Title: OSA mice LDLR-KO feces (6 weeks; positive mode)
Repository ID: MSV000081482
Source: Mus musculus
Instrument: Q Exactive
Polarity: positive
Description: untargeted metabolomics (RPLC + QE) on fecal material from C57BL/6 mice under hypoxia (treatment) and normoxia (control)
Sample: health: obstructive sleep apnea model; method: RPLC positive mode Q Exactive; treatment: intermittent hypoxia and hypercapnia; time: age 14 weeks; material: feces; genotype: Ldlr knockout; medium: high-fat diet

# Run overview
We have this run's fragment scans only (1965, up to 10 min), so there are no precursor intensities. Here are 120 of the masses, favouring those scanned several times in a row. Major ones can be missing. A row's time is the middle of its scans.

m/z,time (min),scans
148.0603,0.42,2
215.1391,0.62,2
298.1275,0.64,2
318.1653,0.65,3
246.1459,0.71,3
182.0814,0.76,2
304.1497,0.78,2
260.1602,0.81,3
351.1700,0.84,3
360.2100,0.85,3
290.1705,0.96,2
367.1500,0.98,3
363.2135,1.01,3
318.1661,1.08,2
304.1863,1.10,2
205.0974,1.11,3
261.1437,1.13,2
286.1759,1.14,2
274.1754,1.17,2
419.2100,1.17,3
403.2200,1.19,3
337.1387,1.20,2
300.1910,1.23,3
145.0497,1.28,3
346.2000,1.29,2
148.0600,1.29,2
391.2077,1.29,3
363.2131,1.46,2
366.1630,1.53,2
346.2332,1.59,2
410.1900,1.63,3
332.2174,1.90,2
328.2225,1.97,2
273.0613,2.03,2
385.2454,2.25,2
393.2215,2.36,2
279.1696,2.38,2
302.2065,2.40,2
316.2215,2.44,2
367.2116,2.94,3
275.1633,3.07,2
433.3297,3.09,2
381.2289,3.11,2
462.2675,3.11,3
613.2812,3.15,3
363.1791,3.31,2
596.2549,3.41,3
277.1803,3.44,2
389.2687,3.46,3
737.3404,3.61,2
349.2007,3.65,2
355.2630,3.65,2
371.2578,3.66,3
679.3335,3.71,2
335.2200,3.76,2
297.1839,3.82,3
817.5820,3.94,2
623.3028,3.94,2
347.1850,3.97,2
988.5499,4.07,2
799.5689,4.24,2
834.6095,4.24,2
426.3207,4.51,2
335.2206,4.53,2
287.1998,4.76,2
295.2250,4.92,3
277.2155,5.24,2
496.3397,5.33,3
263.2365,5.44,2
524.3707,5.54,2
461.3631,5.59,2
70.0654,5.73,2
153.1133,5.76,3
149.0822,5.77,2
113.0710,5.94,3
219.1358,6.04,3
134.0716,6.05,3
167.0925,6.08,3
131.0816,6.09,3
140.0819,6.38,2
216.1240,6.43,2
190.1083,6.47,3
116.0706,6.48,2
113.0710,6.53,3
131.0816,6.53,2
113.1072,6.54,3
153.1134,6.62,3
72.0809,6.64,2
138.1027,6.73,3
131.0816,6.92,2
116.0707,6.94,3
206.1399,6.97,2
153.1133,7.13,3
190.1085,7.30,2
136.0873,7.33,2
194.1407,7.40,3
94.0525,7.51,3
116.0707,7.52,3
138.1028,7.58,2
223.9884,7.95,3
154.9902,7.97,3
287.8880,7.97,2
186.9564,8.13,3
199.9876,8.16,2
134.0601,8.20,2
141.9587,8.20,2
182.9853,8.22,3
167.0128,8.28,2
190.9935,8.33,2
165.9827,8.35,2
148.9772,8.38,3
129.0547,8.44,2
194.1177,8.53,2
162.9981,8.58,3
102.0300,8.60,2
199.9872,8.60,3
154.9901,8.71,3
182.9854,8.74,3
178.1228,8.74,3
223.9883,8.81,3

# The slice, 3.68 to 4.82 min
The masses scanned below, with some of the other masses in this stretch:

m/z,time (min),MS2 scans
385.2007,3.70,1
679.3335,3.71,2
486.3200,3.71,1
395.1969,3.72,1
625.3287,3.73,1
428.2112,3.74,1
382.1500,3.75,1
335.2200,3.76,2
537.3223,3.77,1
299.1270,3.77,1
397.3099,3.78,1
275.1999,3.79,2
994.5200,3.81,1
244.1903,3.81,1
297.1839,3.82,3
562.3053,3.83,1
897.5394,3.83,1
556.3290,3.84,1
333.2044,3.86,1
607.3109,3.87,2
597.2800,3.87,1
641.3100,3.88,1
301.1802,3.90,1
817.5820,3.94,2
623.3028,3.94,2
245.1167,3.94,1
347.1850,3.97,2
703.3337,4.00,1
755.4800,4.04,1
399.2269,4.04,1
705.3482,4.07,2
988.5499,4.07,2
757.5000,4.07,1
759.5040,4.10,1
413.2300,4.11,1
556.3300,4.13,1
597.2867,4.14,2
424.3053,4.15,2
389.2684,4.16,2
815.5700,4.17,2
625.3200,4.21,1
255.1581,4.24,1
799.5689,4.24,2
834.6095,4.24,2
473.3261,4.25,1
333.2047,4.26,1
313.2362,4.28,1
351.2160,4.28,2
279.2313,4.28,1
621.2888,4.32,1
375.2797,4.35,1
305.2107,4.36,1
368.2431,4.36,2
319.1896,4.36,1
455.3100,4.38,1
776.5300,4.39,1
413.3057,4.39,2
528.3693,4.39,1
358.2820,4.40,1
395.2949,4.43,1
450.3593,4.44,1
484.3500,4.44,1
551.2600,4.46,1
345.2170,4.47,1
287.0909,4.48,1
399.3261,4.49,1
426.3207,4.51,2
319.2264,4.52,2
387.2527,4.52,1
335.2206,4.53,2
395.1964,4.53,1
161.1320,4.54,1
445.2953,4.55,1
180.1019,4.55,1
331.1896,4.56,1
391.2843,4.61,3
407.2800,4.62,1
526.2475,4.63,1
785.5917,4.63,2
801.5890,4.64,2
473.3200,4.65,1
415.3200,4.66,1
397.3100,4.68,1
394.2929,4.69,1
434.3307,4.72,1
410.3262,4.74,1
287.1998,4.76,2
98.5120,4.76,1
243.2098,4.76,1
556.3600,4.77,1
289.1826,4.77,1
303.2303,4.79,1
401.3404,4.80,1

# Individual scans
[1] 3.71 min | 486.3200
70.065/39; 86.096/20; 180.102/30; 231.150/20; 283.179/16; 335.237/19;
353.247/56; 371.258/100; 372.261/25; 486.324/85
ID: Ion formula probably C29H44NO5+.
Annotated peaks: 70.065 C4H8N+; 86.096 C5H12N+; 180.102 C10H14NO2+; 283.179 C15H25NO4+•; 335.237 C24H31O+; 353.247 C24H33O2+; 371.258 C24H35O3+; 486.324 precursor

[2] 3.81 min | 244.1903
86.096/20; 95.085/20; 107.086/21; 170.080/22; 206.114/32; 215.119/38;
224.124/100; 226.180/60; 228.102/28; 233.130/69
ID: Likely formula C13H25NO3 ([M+H]+, ion C13H26NO3+). Some main peaks are unassigned, so the spectrum may be mixed.

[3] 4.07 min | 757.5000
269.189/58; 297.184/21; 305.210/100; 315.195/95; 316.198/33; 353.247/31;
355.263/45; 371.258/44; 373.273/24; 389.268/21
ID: Unassigned.

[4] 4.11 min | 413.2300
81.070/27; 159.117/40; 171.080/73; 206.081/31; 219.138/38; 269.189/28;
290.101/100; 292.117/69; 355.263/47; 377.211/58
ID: Ion formula probably C25H33O5+.
Annotated peaks: 81.070 C6H9+; 159.117 C12H15+; 171.080 C12H11O+; 219.138 C14H19O2+; 269.189 C19H25O+; 377.211 C25H29O3+ loss of 2 H2O

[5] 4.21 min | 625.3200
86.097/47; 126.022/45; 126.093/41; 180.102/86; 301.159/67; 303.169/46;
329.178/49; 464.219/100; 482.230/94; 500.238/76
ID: Likely formula C33H44N4O8 ([M+H]+, ion C33H45N4O8+). Class: Tetrapyrroles and derivatives. This scan alone may not settle the call.
Annotated peaks: 86.097 C5H12N+; 180.102 C10H14NO2+; 303.169 C17H23N2O3+; 500.238 C26H34N3O7+

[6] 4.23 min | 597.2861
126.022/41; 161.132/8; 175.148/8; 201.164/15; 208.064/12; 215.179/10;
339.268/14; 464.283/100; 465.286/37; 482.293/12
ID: [M+NH4]+ of C26H45NO9S2: Taurochenodeoxycholic acid 3-sulfate, CC(CCC(=O)NCCS(=O)(=O)O)C1CCC2C3C(O)CC4CC(OS(=O)(=O)O)CCC4(C)C3CCC12C, or an isomer much like it. Class: Steroids and steroid derivatives.
Candidates for C26H45NO9S2 [M+NH4]+, with the chance of each: Taurochenodeoxycholic acid 3-sulfate, CC(CCC(=O)NCCS(=O)(=O)O)C1CCC2C3C(O)CC4CC(OS(=O)(=O)O)CCC4(C)C3CCC12C: 38%; Taurochenodeoxycholic acid 7-sulfate, CC(CCC(=O)NCCS(=O)(=O)O)C1CCC2C3C(OS(=O)(=O)O)CC4CC(O)CCC4(C)C3CCC12C: 12%; taurodeoxycholic acid 3-sulfate, CC(CCC(=O)NCCS(=O)(=O)O)C1CCC2C3CCC4CC(OS(=O)(=O)O)CCC4(C)C3CC(O)C12C: 9%; something else: 41%
Annotated peaks: 126.022 C2H8NO3S+; 161.132 C12H17+; 175.148 C13H19+; 201.164 C15H21+; 208.064 C7H14NO4S+; 215.179 C16H23+; 339.268 C24H35O+; 482.293 C23H48NO5S2+

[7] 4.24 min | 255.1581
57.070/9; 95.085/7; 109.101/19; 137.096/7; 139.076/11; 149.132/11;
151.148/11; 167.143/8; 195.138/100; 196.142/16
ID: Composition C14H23O4+; not identified further.
Annotated peaks: 57.070 C4H9+; 95.085 C7H11+; 109.101 C8H13+; 137.096 C9H13O+; 139.076 C8H11O2+; 149.132 C11H17+; 151.148 C11H19+; 167.143 C11H19O+ loss of C3H4O3; 195.138 C12H19O2+ loss of C2H4O2

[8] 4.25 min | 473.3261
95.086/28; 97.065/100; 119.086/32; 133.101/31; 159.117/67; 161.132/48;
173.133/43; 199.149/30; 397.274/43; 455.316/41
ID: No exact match. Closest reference: Asiatic Acid, CC1CCC2(C(=O)O)CCC3(C)C(=CCC4C5(C)CC(O)C(O)C(C)(CO)C5CCC43C)C2C1C ([M+H-H2O]+ 471.3469), shifted by +1.9793 (+O -CH2). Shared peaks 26, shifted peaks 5. That gives C29H45O5+. Treat the relationship as a lead only.
Annotated peaks: 95.086 C7H11+; 97.065 C6H9O+; 119.086 C9H11+; 133.101 C10H13+; 159.117 C12H15+; 161.132 C12H17+; 173.133 C13H17+; 199.149 C15H19+; 455.316 C29H43O4+ loss of H2O

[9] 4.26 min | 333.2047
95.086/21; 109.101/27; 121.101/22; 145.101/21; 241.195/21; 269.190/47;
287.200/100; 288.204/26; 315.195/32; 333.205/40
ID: Likely formula C20H28O4 ([M+H]+, ion C20H29O4+). Class: Prenol lipids.
Annotated peaks: 95.086 C7H11+; 109.101 C8H13+; 121.101 C9H13+; 145.101 C11H13+; 241.195 C18H25+ loss of C2H4O4; 269.190 C19H25O+ loss of CH2O2 + H2O; 287.200 C19H27O2+ loss of CH2O2; 315.195 C20H27O3+ loss of H2O; 333.205 precursor

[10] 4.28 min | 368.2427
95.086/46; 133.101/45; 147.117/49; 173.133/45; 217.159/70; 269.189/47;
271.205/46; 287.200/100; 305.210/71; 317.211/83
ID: Composition C20H34NO5+; not identified further.
Annotated peaks: 95.086 C7H11+; 133.101 C10H13+; 147.117 C11H15+; 173.133 C13H17+; 217.159 C15H21O+; 269.189 C19H25O+; 271.205 C19H27O+; 287.200 C19H27O2+; 305.210 C19H29O3+ loss of CH5NO2

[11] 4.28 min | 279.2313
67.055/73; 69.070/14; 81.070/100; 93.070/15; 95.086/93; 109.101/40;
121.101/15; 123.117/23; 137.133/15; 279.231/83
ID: Composition C18H31O2+; not identified further. Class: Fatty Acyls.
Annotated peaks: 67.055 C5H7+; 69.070 C5H9+; 81.070 C6H9+; 93.070 C7H9+; 95.086 C7H11+; 109.101 C8H13+; 121.101 C9H13+; 123.117 C9H15+; 137.133 C10H17+; 279.231 precursor

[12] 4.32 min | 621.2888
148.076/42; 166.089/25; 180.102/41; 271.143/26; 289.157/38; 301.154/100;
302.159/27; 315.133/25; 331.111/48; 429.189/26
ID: Unknown.

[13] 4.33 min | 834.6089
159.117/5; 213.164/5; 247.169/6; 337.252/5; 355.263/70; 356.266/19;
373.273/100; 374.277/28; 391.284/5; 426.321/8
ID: Ion formula probably C48H84NO10+.
Annotated peaks: 159.117 C12H15+; 213.164 C16H21+; 247.169 C16H23O2+; 337.252 C24H33O+; 355.263 C24H35O2+; 373.273 C24H37O3+; 391.284 C24H39O4+; 426.321 C24H44NO5+

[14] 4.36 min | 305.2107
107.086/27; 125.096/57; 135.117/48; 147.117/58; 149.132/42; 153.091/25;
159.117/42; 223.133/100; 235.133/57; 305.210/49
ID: Composition C19H29O3+; not identified further.
Annotated peaks: 107.086 C8H11+; 125.096 C8H13O+; 135.117 C10H15+; 147.117 C11H15+; 149.132 C11H17+; 153.091 C9H13O2+; 159.117 C12H15+; 223.133 C13H19O3+ loss of C6H10; 235.133 C14H19O3+ loss of C5H10; 305.210 precursor

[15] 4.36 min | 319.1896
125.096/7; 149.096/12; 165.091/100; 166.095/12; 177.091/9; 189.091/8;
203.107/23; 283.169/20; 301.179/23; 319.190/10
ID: Composition C19H27O4+; not identified further.
Annotated peaks: 125.096 C8H13O+; 149.096 C10H13O+; 165.091 C10H13O2+; 177.091 C11H13O2+; 189.091 C12H13O2+; 203.107 C13H15O2+; 283.169 C19H23O2+ loss of 2 H2O; 301.179 C19H25O3+ loss of H2O; 319.190 precursor

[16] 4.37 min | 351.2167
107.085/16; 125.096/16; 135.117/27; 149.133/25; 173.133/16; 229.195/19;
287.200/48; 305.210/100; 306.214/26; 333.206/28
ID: Likely formula C20H30O5 ([M+H]+, ion C20H31O5+).
Annotated peaks: 107.085 C8H11+; 125.096 C8H13O+; 135.117 C10H15+; 149.133 C11H17+; 173.133 C13H17+; 229.195 C17H25+; 287.200 C19H27O2+ loss of CH2O2 + H2O; 305.210 C19H29O3+ loss of CH2O2; 333.206 C20H29O4+ loss of H2O

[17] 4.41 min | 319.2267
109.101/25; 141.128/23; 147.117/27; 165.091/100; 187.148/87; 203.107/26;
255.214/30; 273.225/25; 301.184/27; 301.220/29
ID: Composition C20H31O3+; not identified further.
Annotated peaks: 109.101 C8H13+; 141.128 C9H17O+; 147.117 C11H15+; 165.091 C10H13O2+; 187.148 C14H19+; 203.107 C13H15O2+

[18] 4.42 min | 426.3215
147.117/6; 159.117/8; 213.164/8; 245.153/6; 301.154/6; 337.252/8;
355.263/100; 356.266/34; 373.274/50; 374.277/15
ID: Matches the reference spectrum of cholic acid. Formula C24H40O5, ion [M+NH4]+, structure CC(CCC(=O)O)C1CCC2C3C(O)CC4CC(O)CCC4(C)C3CC(O)C12C. Class: Steroids and steroid derivatives.
Annotated peaks: 147.117 C11H15+; 159.117 C12H15+; 213.164 C16H21+; 337.252 C24H33O+; 355.263 C24H35O2+; 373.274 C24H37O3+ loss of 2 H2O + NH3

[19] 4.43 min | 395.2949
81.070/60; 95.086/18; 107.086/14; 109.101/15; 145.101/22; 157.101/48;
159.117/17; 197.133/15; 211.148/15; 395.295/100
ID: Composition C27H39O2+; not identified further. Class: Steroids and steroid derivatives.
Annotated peaks: 81.070 C6H9+; 95.086 C7H11+; 107.086 C8H11+; 109.101 C8H13+; 145.101 C11H13+; 157.101 C12H13+; 159.117 C12H15+; 197.133 C15H17+; 211.148 C16H19+; 395.295 precursor

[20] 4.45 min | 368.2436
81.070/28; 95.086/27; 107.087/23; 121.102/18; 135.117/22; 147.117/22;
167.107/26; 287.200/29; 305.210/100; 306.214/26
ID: Comes out with scan 16, and together they fit one molecule, C20H30O5, as [M+H]+ there and [M+NH4]+ here. So this ion is probably C20H34NO5+.
Annotated peaks: 81.070 C6H9+; 95.086 C7H11+; 107.087 C8H11+; 121.102 C9H13+; 135.117 C10H15+; 147.117 C11H15+; 167.107 C10H15O2+; 287.200 C19H27O2+; 305.210 C19H29O3+ loss of CH5NO2

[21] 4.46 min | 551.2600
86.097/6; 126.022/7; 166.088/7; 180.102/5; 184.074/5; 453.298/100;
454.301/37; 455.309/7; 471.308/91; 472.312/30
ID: Likely formula C27H44O8S ([M+Na]+, ion C27H44NaO8S+). Class: Steroids and steroid derivatives.
Annotated peaks: 453.298 C27H42NaO4+ loss of H2O4S; 471.308 C27H44NaO5+ loss of SO3

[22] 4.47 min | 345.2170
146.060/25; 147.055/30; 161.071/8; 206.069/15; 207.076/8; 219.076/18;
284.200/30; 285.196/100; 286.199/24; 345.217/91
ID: Likely formula C20H28N2O3 ([M+H]+, ion C20H29N2O3+).
Annotated peaks: 146.060 C9H8NO+; 147.055 C8H7N2O+; 161.071 C9H9N2O+; 206.069 C10H10N2O3+•; 207.076 C10H11N2O3+; 219.076 C11H11N2O3+; 284.200 C19H26NO+ loss of CH3NO2; 285.196 C18H25N2O+ loss of C2H4O2; 345.217 precursor

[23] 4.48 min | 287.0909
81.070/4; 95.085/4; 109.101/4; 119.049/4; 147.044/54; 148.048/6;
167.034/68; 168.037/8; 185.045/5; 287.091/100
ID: C16H14O5, [M+H]+: Sakuranetin or an isomer (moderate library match). COc1cc(O)c2c(c1)OC(c1ccc(O)cc1)CC2=O. Class: Flavonoids.
Annotated peaks: 119.049 C8H7O+; 147.044 C9H7O2+; 167.034 C8H7O4+; 287.091 precursor

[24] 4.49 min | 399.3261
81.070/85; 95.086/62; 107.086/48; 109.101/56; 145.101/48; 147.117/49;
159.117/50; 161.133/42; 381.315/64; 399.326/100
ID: Ion formula probably C27H43O2+.
Annotated peaks: 81.070 C6H9+; 95.086 C7H11+; 107.086 C8H11+; 109.101 C8H13+; 145.101 C11H13+; 147.117 C11H15+; 159.117 C12H15+; 161.133 C12H17+; 381.315 C27H41O+ loss of H2O; 399.326 precursor

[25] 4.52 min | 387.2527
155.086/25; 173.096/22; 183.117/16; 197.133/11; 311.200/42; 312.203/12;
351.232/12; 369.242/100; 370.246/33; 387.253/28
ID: Composition C24H35O4+; not identified further. Class: Steroids and steroid derivatives.
Candidates, with the chance of each: 12alpha-hydroxy-3-oxochola-4,6-dien-24-oate, CC(CCC(=O)O)C1CCC2C3C=CC4=CC(=O)CCC4(C)C3CC(O)C12C as [M+H]+: 30%; 7alpha,12alpha-dihydroxy-3-oxochol-4-en-24-oate, CC(CCC(=O)O)C1CCC2C3C(O)CC4=CC(=O)CCC4(C)C3CC(O)C12C as [M+H-H2O]+: 5%; something else: 65%
Annotated peaks: 155.086 C12H11+; 173.096 C12H13O+; 183.117 C14H15+; 197.133 C15H17+; 311.200 C21H27O2+ loss of C3H8O2; 351.232 C24H31O2+ loss of 2 H2O; 369.242 C24H33O3+ loss of H2O; 387.253 precursor

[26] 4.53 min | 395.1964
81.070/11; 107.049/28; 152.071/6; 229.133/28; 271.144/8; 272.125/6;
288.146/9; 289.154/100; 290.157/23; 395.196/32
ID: Likely formula C23H26N2O4 ([M+H]+, ion C23H27N2O4+).
Annotated peaks: 81.070 C6H9+; 107.049 C7H7O+; 152.071 C8H10NO2+; 229.133 C14H17N2O+; 271.144 C16H19N2O2+; 289.154 C16H21N2O3+; 395.196 precursor

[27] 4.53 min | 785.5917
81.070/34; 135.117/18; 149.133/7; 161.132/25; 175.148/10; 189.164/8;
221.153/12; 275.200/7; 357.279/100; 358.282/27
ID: Composition C48H81O8+; not identified further. Class: Steroids and steroid derivatives.
Annotated peaks: 81.070 C6H9+; 135.117 C10H15+; 149.133 C11H17+; 161.132 C12H17+; 175.148 C13H19+; 189.164 C14H21+; 221.153 C14H21O2+; 275.200 C18H27O2+; 357.279 C24H37O2+

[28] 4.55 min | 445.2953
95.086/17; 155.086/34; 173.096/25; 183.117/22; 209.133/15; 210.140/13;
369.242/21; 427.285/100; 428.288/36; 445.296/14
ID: Composition C27H41O5+; not identified further. Class: Steroids and steroid derivatives.
Annotated peaks: 95.086 C7H11+; 155.086 C12H11+; 173.096 C12H13O+; 183.117 C14H15+; 209.133 C16H17+; 210.140 C16H18+•; 369.242 C24H33O3+ loss of C3H8O2; 427.285 C27H39O4+ loss of H2O; 445.296 precursor

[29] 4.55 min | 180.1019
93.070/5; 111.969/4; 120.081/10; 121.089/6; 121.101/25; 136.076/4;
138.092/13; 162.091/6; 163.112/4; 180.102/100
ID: Composition C10H14NO2+; not identified further.
Annotated peaks: 93.070 C7H9+ loss of C3H5NO2; 120.081 C8H10N+ loss of C2H4O2; 121.089 C8H11N+•; 121.101 C9H13+ loss of CHNO2; 136.076 C8H10NO+ loss of C2H4O; 138.092 C8H12NO+ loss of C2H2O; 162.091 C10H12NO+ loss of H2O; 180.102 precursor

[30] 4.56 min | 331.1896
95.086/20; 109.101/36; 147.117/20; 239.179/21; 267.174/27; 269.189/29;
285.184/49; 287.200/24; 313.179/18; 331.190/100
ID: Composition C20H27O4+; not identified further.
Annotated peaks: 95.086 C7H11+; 109.101 C8H13+; 147.117 C11H15+; 239.179 C18H23+ loss of C2H4O4; 267.174 C19H23O+ loss of CH2O2 + H2O; 269.189 C19H25O+ loss of CH2O3; 285.184 C19H25O2+ loss of CH2O2; 287.200 C19H27O2+ loss of CO2; 313.179 C20H25O3+ loss of H2O; 331.190 precursor

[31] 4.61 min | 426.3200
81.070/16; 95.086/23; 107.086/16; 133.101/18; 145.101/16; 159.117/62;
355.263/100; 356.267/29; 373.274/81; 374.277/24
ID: C24H40O5, [M+NH4]+: cholic acid or an isomer (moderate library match). CC(CCC(=O)O)C1CCC2C3C(O)CC4CC(O)CCC4(C)C3CC(O)C12C. Class: Lipids and lipid-like molecules > Steroids and steroid derivatives.
Annotated peaks: 81.070 C6H9+; 95.086 C7H11+; 107.086 C8H11+; 133.101 C10H13+; 145.101 C11H13+; 159.117 C12H15+; 355.263 C24H35O2+; 373.274 C24H37O3+ loss of 2 H2O + NH3

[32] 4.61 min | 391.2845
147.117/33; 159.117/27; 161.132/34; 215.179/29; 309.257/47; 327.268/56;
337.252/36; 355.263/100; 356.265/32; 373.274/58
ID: [M+H]+, C24H38O4, C12CCC3C(CC(=O)C4(C)C(C(C)CCC(=O)O)CCC34)C1(C)CCC(O)C2, 12-Ketolithocholic acid [level 2]. Compound class: Lipids and lipid-like molecules / Steroids and steroid derivatives.
Annotated peaks: 147.117 C11H15+; 159.117 C12H15+; 161.132 C12H17+; 215.179 C16H23+; 309.257 C23H33+; 327.268 C23H35O+ loss of CH2O2 + H2O; 337.252 C24H33O+ loss of 3 H2O; 355.263 C24H35O2+ loss of 2 H2O; 373.274 C24H37O3+ loss of H2O

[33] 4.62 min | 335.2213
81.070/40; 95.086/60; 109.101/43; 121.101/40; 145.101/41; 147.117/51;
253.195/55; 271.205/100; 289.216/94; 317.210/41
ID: Composition C20H31O4+; not identified further.
Annotated peaks: 81.070 C6H9+; 95.086 C7H11+; 109.101 C8H13+; 121.101 C9H13+; 145.101 C11H13+; 147.117 C11H15+; 253.195 C19H25+; 271.205 C19H27O+ loss of CH2O2 + H2O; 289.216 C19H29O2+ loss of CH2O2; 317.210 C20H29O3+ loss of H2O

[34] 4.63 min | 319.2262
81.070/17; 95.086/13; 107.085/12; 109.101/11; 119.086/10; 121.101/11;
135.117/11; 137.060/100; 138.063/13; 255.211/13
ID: Composition C20H31O3+; not identified further.
Annotated peaks: 81.070 C6H9+; 95.086 C7H11+; 107.085 C8H11+; 109.101 C8H13+; 119.086 C9H11+; 121.101 C9H13+; 135.117 C10H15+; 137.060 C8H9O2+; 255.211 C19H27+ loss of CH2O2 + H2O

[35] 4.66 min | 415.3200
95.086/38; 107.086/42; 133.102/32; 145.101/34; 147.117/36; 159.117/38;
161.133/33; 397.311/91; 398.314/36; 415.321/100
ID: Composition C27H43O3+; not identified further. Class: Steroids and steroid derivatives.
Annotated peaks: 95.086 C7H11+; 107.086 C8H11+; 133.102 C10H13+; 145.101 C11H13+; 147.117 C11H15+; 159.117 C12H15+; 161.133 C12H17+; 397.311 C27H41O2+ loss of H2O; 415.321 precursor

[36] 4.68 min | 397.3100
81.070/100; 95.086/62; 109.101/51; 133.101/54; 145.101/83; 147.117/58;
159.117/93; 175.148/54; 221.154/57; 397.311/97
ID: Composition C27H41O2+; not identified further. Class: Steroids and steroid derivatives.
Annotated peaks: 81.070 C6H9+; 95.086 C7H11+; 109.101 C8H13+; 133.101 C10H13+; 145.101 C11H13+; 147.117 C11H15+; 159.117 C12H15+; 175.148 C13H19+; 221.154 C14H21O2+; 397.311 precursor

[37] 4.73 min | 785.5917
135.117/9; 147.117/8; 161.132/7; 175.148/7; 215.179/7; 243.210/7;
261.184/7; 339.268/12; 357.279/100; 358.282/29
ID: Composition C48H81O8+; not identified further. Class: Steroids and steroid derivatives.
Annotated peaks: 135.117 C10H15+; 147.117 C11H15+; 161.132 C12H17+; 175.148 C13H19+; 215.179 C16H23+; 243.210 C18H27+; 261.184 C17H25O2+; 339.268 C24H35O+; 357.279 C24H37O2+

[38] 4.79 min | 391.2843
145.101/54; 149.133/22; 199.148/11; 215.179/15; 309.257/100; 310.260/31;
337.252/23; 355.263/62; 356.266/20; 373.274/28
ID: [M+H]+ of 12-Ketolithocholic acid (C24H38O4); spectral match. C1(C(C)CCC(=O)O)CCC2C3CCC4CC(O)CCC4(C)C3CC(=O)C12C. Class: Steroids and steroid derivatives.
Annotated peaks: 145.101 C11H13+; 149.133 C11H17+; 199.148 C15H19+; 215.179 C16H23+; 309.257 C23H33+; 337.252 C24H33O+ loss of 3 H2O; 355.263 C24H35O2+ loss of 2 H2O; 373.274 C24H37O3+ loss of H2O

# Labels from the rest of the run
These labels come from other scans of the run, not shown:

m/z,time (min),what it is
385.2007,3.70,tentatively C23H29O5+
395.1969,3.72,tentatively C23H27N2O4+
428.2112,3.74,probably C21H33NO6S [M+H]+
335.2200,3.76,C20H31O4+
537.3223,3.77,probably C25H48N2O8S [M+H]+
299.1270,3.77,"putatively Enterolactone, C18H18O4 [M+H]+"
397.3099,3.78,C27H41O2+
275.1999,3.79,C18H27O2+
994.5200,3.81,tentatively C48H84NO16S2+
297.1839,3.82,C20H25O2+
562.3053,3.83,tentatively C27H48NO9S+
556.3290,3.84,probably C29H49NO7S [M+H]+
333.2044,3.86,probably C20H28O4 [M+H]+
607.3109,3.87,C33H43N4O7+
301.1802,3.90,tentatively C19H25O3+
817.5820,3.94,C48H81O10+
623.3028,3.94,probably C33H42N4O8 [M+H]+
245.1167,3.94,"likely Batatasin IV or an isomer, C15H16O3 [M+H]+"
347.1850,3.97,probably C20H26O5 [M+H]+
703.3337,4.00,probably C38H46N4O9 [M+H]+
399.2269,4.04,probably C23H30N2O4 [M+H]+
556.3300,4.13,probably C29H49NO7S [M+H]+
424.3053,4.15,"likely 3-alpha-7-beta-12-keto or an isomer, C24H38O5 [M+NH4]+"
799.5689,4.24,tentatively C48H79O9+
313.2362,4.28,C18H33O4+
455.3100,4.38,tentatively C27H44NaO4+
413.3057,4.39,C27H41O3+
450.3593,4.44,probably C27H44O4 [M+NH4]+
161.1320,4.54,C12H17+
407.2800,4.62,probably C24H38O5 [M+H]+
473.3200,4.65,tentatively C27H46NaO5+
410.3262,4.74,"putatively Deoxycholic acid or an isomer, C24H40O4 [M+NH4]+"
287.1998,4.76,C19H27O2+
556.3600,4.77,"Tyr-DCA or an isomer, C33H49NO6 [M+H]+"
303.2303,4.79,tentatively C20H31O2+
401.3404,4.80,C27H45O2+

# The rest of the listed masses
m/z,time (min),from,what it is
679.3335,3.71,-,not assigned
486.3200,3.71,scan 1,tentatively C29H44NO5+
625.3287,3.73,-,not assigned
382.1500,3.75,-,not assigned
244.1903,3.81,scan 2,probably C13H25NO3 [M+H]+ (the spectrum may be mixed)
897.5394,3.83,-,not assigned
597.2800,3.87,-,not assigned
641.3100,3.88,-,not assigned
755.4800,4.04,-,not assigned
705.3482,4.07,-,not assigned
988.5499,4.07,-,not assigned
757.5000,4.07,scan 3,not assigned
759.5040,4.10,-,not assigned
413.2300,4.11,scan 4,tentatively C25H33O5+
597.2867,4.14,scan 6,"Taurochenodeoxycholic acid 3-sulfate or an isomer, C26H45NO9S2 [M+NH4]+"
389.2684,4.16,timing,probably [M+H-H2O]+ of the molecule that gives 424.3053 (likely 3-alpha-7-beta-12-keto or an isomer)
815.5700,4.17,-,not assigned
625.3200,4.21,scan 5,probably C33H44N4O8 [M+H]+
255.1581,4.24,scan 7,C14H23O4+
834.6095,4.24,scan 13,tentatively C48H84NO10+
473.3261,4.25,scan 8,C29H45O5+
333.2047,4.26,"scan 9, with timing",probably [M+H-H2O]+ of the molecule that gives 351.2160 (C20H30O5)
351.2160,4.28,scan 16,probably C20H30O5 [M+H]+
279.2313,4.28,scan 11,C18H31O2+
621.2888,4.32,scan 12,not assigned
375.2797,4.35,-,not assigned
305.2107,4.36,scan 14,C19H29O3+
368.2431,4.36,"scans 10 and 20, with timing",probably [M+NH4]+ of the molecule that gives 351.2160 (C20H30O5)
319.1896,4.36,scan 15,C19H27O4+
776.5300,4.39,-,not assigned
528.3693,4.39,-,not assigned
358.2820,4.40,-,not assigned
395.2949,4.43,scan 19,C27H39O2+
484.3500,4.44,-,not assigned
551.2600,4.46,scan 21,probably C27H44O8S [M+Na]+
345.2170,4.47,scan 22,probably C20H28N2O3 [M+H]+
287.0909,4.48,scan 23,"tentatively Sakuranetin or an isomer, C16H14O5 [M+H]+"
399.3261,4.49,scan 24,tentatively C27H43O2+
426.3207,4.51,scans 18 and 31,"putatively cholic acid, C24H40O5 [M+NH4]+"
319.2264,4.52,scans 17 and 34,C20H31O3+
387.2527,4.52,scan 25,C24H35O4+
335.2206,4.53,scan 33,C20H31O4+
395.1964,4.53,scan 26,probably C23H26N2O4 [M+H]+
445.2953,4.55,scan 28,C27H41O5+
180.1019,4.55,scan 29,C10H14NO2+
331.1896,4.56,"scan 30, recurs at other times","C20H27O4+ (perhaps background, or a peak's tail)"
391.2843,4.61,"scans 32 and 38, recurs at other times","putatively 12-Ketolithocholic acid, C24H38O4 [M+H]+ (perhaps background, or a peak's tail)"
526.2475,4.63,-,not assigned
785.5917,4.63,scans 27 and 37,C48H81O8+
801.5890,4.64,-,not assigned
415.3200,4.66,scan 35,C27H43O3+
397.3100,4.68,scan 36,C27H41O2+
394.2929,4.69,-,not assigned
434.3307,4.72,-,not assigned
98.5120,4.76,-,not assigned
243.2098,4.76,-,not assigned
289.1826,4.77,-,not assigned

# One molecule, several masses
- At 4.15 min, 2 masses probably come from one molecule, likely 3-alpha-7-beta-12-keto or an isomer (C24H38O5): 424.3053 [M+NH4]+ and 389.2684 [M+H-H2O]+.
- At 4.28 min, 3 masses probably come from one molecule, C20H30O5: 351.2160 [M+H]+, 368.2431 [M+NH4]+ and 333.2047 [M+H-H2O]+.